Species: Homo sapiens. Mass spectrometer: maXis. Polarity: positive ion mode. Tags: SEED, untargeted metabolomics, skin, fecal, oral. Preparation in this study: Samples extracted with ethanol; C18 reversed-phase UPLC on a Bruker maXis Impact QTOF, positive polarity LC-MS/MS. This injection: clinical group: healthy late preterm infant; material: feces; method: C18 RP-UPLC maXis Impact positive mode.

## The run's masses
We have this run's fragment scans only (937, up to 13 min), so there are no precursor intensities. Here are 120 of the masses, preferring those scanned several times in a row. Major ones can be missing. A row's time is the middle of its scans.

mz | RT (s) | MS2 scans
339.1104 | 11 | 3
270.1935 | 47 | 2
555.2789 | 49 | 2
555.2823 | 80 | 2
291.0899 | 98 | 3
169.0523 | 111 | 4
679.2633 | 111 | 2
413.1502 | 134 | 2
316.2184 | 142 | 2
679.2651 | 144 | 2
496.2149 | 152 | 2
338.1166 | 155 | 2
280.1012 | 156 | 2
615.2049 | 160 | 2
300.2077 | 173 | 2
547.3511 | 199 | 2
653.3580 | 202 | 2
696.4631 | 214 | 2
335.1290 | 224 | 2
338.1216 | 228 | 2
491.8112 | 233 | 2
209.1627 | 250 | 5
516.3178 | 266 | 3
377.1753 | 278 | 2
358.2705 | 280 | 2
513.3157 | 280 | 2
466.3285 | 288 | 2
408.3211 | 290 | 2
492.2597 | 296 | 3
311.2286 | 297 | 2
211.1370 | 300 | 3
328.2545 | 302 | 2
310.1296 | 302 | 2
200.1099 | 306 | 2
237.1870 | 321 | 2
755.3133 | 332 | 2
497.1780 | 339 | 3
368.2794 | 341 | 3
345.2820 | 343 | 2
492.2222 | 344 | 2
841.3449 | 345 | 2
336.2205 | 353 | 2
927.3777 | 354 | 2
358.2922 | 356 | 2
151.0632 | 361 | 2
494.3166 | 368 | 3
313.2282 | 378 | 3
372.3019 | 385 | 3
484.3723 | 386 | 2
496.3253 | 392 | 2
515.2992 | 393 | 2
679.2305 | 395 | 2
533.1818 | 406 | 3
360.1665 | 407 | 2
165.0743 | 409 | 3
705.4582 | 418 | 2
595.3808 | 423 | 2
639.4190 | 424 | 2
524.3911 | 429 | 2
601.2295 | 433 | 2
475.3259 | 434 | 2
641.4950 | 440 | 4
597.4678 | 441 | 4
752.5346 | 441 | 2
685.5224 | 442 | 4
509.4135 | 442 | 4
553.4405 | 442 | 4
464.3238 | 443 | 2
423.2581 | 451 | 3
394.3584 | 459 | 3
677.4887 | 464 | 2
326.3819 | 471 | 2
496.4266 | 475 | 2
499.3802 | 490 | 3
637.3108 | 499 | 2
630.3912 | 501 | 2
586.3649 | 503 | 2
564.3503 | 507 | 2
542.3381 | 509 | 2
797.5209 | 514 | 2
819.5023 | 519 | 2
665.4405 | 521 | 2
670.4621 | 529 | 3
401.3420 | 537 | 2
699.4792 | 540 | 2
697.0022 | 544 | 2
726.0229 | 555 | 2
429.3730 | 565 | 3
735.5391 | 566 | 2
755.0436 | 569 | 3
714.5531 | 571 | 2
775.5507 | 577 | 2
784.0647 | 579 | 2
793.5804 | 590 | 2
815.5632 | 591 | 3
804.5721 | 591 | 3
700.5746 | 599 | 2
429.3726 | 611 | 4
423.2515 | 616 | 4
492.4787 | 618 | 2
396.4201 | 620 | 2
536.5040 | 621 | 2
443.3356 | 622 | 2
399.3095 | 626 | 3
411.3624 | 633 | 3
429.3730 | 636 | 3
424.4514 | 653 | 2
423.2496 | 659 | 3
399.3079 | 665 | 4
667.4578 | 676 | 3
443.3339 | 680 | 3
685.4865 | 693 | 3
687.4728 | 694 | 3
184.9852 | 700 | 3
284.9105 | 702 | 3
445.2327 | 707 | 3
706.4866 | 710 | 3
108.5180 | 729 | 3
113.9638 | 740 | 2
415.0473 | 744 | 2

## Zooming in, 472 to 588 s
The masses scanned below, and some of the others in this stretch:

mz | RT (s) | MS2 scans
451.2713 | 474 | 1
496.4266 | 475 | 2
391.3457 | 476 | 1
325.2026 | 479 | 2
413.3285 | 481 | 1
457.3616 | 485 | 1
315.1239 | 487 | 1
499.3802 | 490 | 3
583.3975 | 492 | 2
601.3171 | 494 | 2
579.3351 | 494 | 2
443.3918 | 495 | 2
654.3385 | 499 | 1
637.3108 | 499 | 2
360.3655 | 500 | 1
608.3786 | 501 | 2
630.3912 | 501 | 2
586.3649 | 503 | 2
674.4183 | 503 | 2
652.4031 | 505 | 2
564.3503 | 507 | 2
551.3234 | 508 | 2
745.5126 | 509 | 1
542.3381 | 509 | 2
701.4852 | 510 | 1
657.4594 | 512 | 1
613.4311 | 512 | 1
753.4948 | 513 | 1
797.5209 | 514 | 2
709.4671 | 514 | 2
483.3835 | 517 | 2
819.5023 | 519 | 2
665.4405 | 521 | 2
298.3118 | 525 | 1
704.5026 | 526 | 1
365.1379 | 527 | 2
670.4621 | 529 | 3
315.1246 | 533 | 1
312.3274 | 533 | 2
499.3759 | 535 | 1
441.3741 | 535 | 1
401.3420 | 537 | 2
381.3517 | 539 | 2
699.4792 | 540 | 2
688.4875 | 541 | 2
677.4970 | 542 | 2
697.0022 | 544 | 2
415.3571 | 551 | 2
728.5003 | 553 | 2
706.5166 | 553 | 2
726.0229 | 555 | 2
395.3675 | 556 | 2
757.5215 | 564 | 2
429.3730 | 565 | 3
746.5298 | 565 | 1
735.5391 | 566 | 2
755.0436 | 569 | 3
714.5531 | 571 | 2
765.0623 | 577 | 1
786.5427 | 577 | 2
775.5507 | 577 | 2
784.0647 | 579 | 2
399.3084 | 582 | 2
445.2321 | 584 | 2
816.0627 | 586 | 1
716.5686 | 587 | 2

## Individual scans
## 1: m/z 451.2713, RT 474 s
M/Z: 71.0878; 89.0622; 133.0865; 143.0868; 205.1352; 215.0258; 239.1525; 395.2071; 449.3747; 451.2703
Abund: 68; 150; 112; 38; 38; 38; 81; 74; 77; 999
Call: Tentative composition C23H40NaO7+. This ion alone may not settle the call.

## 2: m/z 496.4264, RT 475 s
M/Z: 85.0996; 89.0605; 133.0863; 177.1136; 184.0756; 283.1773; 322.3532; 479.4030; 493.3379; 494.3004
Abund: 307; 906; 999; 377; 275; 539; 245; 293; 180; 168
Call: Ion C26H58NO7+, likely [M+NH4]+ of C26H54O7; structure open. This scan alone may not settle the call. Estimated probability 0.84.
Candidates for C26H54O7 [M+NH4]+, with the chance of each:
- 0.28 3,6,9,12,15,18-Hexaoxadotriacontan-1-ol, CCCCCCCCCCCCCCOCCOCCOCCOCCOCCOCCO
- 0.05 CCCCCCCCCCCCC(C)OCCOCCOCCOCCOCCOCCO (in silico)
- 0.67 none of these
Peaks:
- m/z 283.1773 C12H27O7+
- m/z 85.0996 C6H13+

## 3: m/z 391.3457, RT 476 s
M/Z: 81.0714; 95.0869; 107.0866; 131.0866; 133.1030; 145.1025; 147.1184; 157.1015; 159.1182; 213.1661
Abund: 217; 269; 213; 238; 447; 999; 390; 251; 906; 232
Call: Small ions: 107.0866 C8H11+, 95.0869 C7H11+, 81.0714 C6H9+.

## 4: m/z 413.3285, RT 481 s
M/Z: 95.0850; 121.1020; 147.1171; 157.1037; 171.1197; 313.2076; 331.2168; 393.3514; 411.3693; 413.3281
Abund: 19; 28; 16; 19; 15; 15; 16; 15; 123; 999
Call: Small ions: 121.1020 C9H13+.

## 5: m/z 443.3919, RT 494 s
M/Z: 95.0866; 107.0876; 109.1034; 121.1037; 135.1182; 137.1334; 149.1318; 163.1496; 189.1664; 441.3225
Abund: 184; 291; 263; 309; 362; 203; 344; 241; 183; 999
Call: Ion formula C30H51O2+; adduct and structure open.

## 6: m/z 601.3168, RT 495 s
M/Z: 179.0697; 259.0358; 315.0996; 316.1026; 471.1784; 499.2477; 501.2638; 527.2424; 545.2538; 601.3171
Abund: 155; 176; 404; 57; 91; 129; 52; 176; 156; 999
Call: Ion C28H51NaO10P+, likely [M+Na]+ of C28H51O10P; structure open. This scan alone may not settle the call. Estimated probability 0.77.
Peaks:
- m/z 601.3171 C28H51NaO10P+ precursor
- m/z 545.2538 C24H43NaO10P+ (loss of C4H8)
- m/z 527.2424 C24H41NaO9P+ (loss of C4H10O)
- m/z 471.1784 C20H33NaO9P+

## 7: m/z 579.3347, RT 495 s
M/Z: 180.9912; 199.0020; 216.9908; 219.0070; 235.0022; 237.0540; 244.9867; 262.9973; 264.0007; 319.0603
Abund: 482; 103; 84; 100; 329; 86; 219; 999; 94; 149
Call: Elutes with scan 6, and together they fit one molecule, C28H51O10P, as [M+Na]+ there and [M+H]+ here. That would make the ion C28H52O10P+.

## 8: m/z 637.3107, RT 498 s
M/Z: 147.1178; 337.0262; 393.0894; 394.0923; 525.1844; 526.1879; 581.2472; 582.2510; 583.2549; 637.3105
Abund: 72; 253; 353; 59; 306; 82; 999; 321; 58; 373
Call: Tentative formulas, best first: C29H49O15+, score 0.21. Mass differences fit C4H8 to 581.2472.

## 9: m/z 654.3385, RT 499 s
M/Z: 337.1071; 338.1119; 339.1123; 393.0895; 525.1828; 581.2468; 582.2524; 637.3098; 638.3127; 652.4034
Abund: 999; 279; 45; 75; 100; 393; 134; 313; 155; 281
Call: Tentative formulas, best first: C35H48N3O9+, score 0.24. Mass differences fit NH3 to 637.3098.

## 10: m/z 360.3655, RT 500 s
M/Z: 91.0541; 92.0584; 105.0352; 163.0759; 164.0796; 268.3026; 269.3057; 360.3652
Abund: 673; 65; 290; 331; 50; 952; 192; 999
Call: Tentatively Cetalkonium, CCCCCCCCCCCCCCCC[N+](C)(C)Cc1ccccc1 or a related isomer (C25H46N, [M]+). Estimated probability 0.56. Class: Benzene and substituted derivatives.
Peaks:
- m/z 360.3652 C25H46N+ precursor
- m/z 268.3026 C18H38N+ (loss of C7H8)
- m/z 91.0541 C7H7+

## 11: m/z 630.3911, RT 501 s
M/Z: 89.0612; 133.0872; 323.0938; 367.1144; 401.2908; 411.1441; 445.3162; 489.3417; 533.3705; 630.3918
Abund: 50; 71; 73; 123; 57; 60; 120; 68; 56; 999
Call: Small ions: 89.0612 C4H9O2+.

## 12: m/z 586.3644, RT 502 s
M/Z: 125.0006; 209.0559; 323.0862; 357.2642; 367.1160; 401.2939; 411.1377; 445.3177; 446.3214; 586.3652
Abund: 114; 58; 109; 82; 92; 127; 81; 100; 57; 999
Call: No confident match or formula.

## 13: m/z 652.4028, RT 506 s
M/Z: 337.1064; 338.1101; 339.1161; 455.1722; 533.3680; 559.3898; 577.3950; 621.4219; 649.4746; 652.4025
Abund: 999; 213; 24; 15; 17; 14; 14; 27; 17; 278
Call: Tentative formulas, best first: C42H54NO5+, score 0.13.

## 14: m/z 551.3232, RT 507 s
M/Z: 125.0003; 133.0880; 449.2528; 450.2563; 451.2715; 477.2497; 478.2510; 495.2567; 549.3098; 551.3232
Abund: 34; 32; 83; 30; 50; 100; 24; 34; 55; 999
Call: Tentative composition C33H44FN2O4+. This scan alone may not settle the call. Estimated probability 0.71.
Candidates for C33H43FN2O4 [M+H]+, with the chance of each:
- 0.27 Cc1nc2c(cc(C3CCC(C)(C)CC3)n2C)c(-c2cc(F)c3c(c2C)CCCO3)c1C(OC(C)(C)C)C(=O)O
- 0.73 none of these
Peaks:
- m/z 551.3232 C33H44FN2O4+ precursor
- m/z 477.2497 C29H34FN2O3+ (loss of C4H10O)
- m/z 449.2528 C29H34FO3+

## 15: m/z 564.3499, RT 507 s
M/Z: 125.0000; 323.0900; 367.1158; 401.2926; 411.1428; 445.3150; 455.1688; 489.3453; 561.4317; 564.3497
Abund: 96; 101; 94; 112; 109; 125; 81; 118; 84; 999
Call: Unknown.

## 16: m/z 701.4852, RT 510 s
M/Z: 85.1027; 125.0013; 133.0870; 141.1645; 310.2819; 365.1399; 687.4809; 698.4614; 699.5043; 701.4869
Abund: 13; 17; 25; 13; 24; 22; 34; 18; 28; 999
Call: Tentative composition C36H70NaO11+. This scan alone may not settle the call.

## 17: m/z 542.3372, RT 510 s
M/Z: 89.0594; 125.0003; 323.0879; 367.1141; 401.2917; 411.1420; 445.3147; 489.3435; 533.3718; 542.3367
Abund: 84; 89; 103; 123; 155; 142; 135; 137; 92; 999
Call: Small ions: 89.0594 C4H9O2+.

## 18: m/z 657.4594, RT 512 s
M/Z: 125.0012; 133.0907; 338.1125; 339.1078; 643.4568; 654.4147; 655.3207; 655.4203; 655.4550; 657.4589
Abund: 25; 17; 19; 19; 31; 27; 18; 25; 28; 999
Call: Tentative composition C34H66NaO10+. This scan alone may not settle the call.

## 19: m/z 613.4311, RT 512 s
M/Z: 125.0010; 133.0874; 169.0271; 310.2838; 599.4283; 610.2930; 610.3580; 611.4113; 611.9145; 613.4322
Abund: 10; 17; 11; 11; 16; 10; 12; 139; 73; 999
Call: Tentative composition C32H62NaO9+. This ion alone may not settle the call.

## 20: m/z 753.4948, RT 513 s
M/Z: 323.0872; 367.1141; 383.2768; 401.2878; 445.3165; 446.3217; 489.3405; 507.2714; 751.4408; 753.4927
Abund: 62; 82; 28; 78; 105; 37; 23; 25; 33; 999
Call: Tentative formulas, best first: C45H69O9+, score 0.13.

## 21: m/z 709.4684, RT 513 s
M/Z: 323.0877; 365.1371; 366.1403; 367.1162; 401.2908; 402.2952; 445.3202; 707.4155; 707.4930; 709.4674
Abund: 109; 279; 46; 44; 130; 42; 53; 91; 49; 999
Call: Tentative formulas, best first: C43H65O8+, score 0.10.

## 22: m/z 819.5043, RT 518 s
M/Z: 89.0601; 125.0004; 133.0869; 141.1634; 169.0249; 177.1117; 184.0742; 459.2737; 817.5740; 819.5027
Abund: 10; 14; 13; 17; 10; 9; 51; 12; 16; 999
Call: Small ions: 141.1634 C10H21+, 89.0601 C4H9O2+.

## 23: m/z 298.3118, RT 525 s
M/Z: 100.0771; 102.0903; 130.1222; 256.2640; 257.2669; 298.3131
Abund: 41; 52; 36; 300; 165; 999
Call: Likely 3-methylbutan-1-amine tetradecanoyl chloride, CCCCCCCCCCCCCC(=O)NCCC(C)C or a close isomer (C19H39NO, [M+H]+). Estimated probability 0.75. Class: Fatty Acyls. This scan alone may not settle the call.
Peaks:
- m/z 298.3131 C19H40NO+ precursor
- m/z 256.2640 C16H34NO+ (loss of C3H6)
- m/z 130.1222 C7H16NO+
- m/z 102.0903 C5H12NO+
- m/z 100.0771 C5H10NO+

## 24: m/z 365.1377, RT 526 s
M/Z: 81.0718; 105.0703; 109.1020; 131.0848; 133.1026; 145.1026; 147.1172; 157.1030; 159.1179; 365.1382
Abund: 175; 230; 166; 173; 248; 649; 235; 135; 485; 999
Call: Tentative composition C22H21O5+. Estimated probability 0.64.
Peaks:
- m/z 365.1382 C22H21O5+ precursor
- m/z 159.1179 C12H15+
- m/z 157.1030 C12H13+
- m/z 147.1172 C11H15+
- m/z 145.1026 C11H13+
- m/z 133.1026 C10H13+
- m/z 131.0848 C10H11+
- m/z 109.1020 C8H13+
- m/z 105.0703 C8H9+
- m/z 81.0718 C6H9+

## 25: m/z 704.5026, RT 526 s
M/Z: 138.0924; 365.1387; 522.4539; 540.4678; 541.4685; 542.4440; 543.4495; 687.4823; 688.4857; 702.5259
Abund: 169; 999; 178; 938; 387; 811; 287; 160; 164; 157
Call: Mass differences fit C6H10O5 to 542.4440.

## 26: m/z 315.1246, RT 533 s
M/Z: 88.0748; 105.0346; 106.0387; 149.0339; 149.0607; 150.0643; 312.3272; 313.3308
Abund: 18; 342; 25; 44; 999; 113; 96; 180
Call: Likely Diethylene glycol dibenzoate, O=C(OCCOCCOC(=O)c1ccccc1)c1ccccc1 or a close isomer (C18H18O5, [M+H]+). Estimated probability 0.88.
Candidates for C18H18O5 [M+H]+, with the chance of each:
- 0.44 Diethylene glycol dibenzoate, O=C(OCCOCCOC(=O)c1ccccc1)c1ccccc1
- 0.56 none of these
Peaks:
- m/z 149.0607 C9H9O2+
- m/z 105.0346 C7H5O+

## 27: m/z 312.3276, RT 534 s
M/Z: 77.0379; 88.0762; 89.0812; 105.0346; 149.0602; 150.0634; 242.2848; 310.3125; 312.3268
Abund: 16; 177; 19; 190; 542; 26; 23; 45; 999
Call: Ion formula C20H42NO+; adduct and structure open. This scan alone may not settle the call.

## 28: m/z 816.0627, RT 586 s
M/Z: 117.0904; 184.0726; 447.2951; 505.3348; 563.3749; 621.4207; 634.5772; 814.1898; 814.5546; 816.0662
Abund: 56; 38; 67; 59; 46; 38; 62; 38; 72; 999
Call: No annotation.

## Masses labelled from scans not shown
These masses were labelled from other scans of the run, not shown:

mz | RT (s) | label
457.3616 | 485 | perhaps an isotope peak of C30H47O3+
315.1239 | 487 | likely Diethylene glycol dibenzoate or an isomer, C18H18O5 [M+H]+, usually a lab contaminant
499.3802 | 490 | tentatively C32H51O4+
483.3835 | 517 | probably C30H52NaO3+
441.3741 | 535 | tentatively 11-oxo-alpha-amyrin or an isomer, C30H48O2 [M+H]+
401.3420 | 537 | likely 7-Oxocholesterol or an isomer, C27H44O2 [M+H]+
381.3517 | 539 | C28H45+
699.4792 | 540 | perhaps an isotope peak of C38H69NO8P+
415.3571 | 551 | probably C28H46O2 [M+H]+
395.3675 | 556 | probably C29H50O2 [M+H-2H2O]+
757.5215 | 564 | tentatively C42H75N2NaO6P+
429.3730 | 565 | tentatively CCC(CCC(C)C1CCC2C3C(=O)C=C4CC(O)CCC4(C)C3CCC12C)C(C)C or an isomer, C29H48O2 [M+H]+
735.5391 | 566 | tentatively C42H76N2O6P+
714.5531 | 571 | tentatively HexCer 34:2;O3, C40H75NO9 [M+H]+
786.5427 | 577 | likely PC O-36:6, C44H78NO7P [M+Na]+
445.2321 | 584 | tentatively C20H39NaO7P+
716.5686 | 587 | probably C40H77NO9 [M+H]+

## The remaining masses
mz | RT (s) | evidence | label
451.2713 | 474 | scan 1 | tentatively C23H40NaO7+
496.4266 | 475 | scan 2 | probably C26H54O7 [M+NH4]+
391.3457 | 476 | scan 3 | unknown
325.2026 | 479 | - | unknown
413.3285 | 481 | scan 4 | unknown
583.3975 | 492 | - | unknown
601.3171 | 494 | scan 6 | probably C28H51O10P [M+Na]+
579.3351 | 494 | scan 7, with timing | probably [M+H]+ of the molecule that gives 601.3171 (C28H51O10P)
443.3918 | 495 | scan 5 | probably C30H51O2+
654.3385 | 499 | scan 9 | unknown
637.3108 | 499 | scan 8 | unknown
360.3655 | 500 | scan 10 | tentatively Cetalkonium or an isomer, C25H46N [M]+, usually a lab contaminant
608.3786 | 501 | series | likely an ethoxylated polymer, one of a series with steps of C2H4O
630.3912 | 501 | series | likely an ethoxylated polymer, one of a series with steps of C2H4O
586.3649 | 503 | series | likely an ethoxylated polymer, one of a series with steps of C2H4O
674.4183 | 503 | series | likely an ethoxylated polymer, one of a series with steps of C2H4O
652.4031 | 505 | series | likely an ethoxylated polymer, one of a series with steps of C2H4O
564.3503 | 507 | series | likely an ethoxylated polymer, one of a series with steps of C2H4O
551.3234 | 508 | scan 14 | tentatively C33H44FN2O4+
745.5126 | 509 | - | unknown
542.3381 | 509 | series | likely an ethoxylated polymer, one of a series with steps of C2H4O
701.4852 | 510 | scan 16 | tentatively C36H70NaO11+
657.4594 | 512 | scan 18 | tentatively C34H66NaO10+
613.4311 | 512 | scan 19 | tentatively C32H62NaO9+
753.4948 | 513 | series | likely an ethoxylated polymer, one of a series with steps of C2H4O
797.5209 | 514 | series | likely an ethoxylated polymer, one of a series with steps of C2H4O
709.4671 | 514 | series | likely an ethoxylated polymer, one of a series with steps of C2H4O
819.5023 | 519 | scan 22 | unknown
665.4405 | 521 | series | likely an ethoxylated polymer, one of a series with steps of C2H4O
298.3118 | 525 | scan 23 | likely 3-methylbutan-1-amine tetradecanoyl chloride or an isomer, C19H39NO [M+H]+
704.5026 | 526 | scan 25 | unknown
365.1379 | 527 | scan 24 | tentatively C22H21O5+
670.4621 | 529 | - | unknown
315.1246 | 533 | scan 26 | likely Diethylene glycol dibenzoate or an isomer, C18H18O5 [M+H]+, usually a lab contaminant
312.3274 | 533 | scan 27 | probably C20H42NO+
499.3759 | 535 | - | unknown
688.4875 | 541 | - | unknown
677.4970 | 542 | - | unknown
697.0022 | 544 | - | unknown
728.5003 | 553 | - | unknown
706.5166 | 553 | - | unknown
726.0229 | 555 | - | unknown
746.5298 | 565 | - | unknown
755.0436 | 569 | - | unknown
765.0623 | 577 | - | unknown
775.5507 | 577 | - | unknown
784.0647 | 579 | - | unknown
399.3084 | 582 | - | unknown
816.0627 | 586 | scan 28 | unknown

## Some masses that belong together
- At 494 s, 2 masses probably come from one molecule, C28H51O10P: 601.3171 [M+Na]+ and 579.3351 [M+H]+.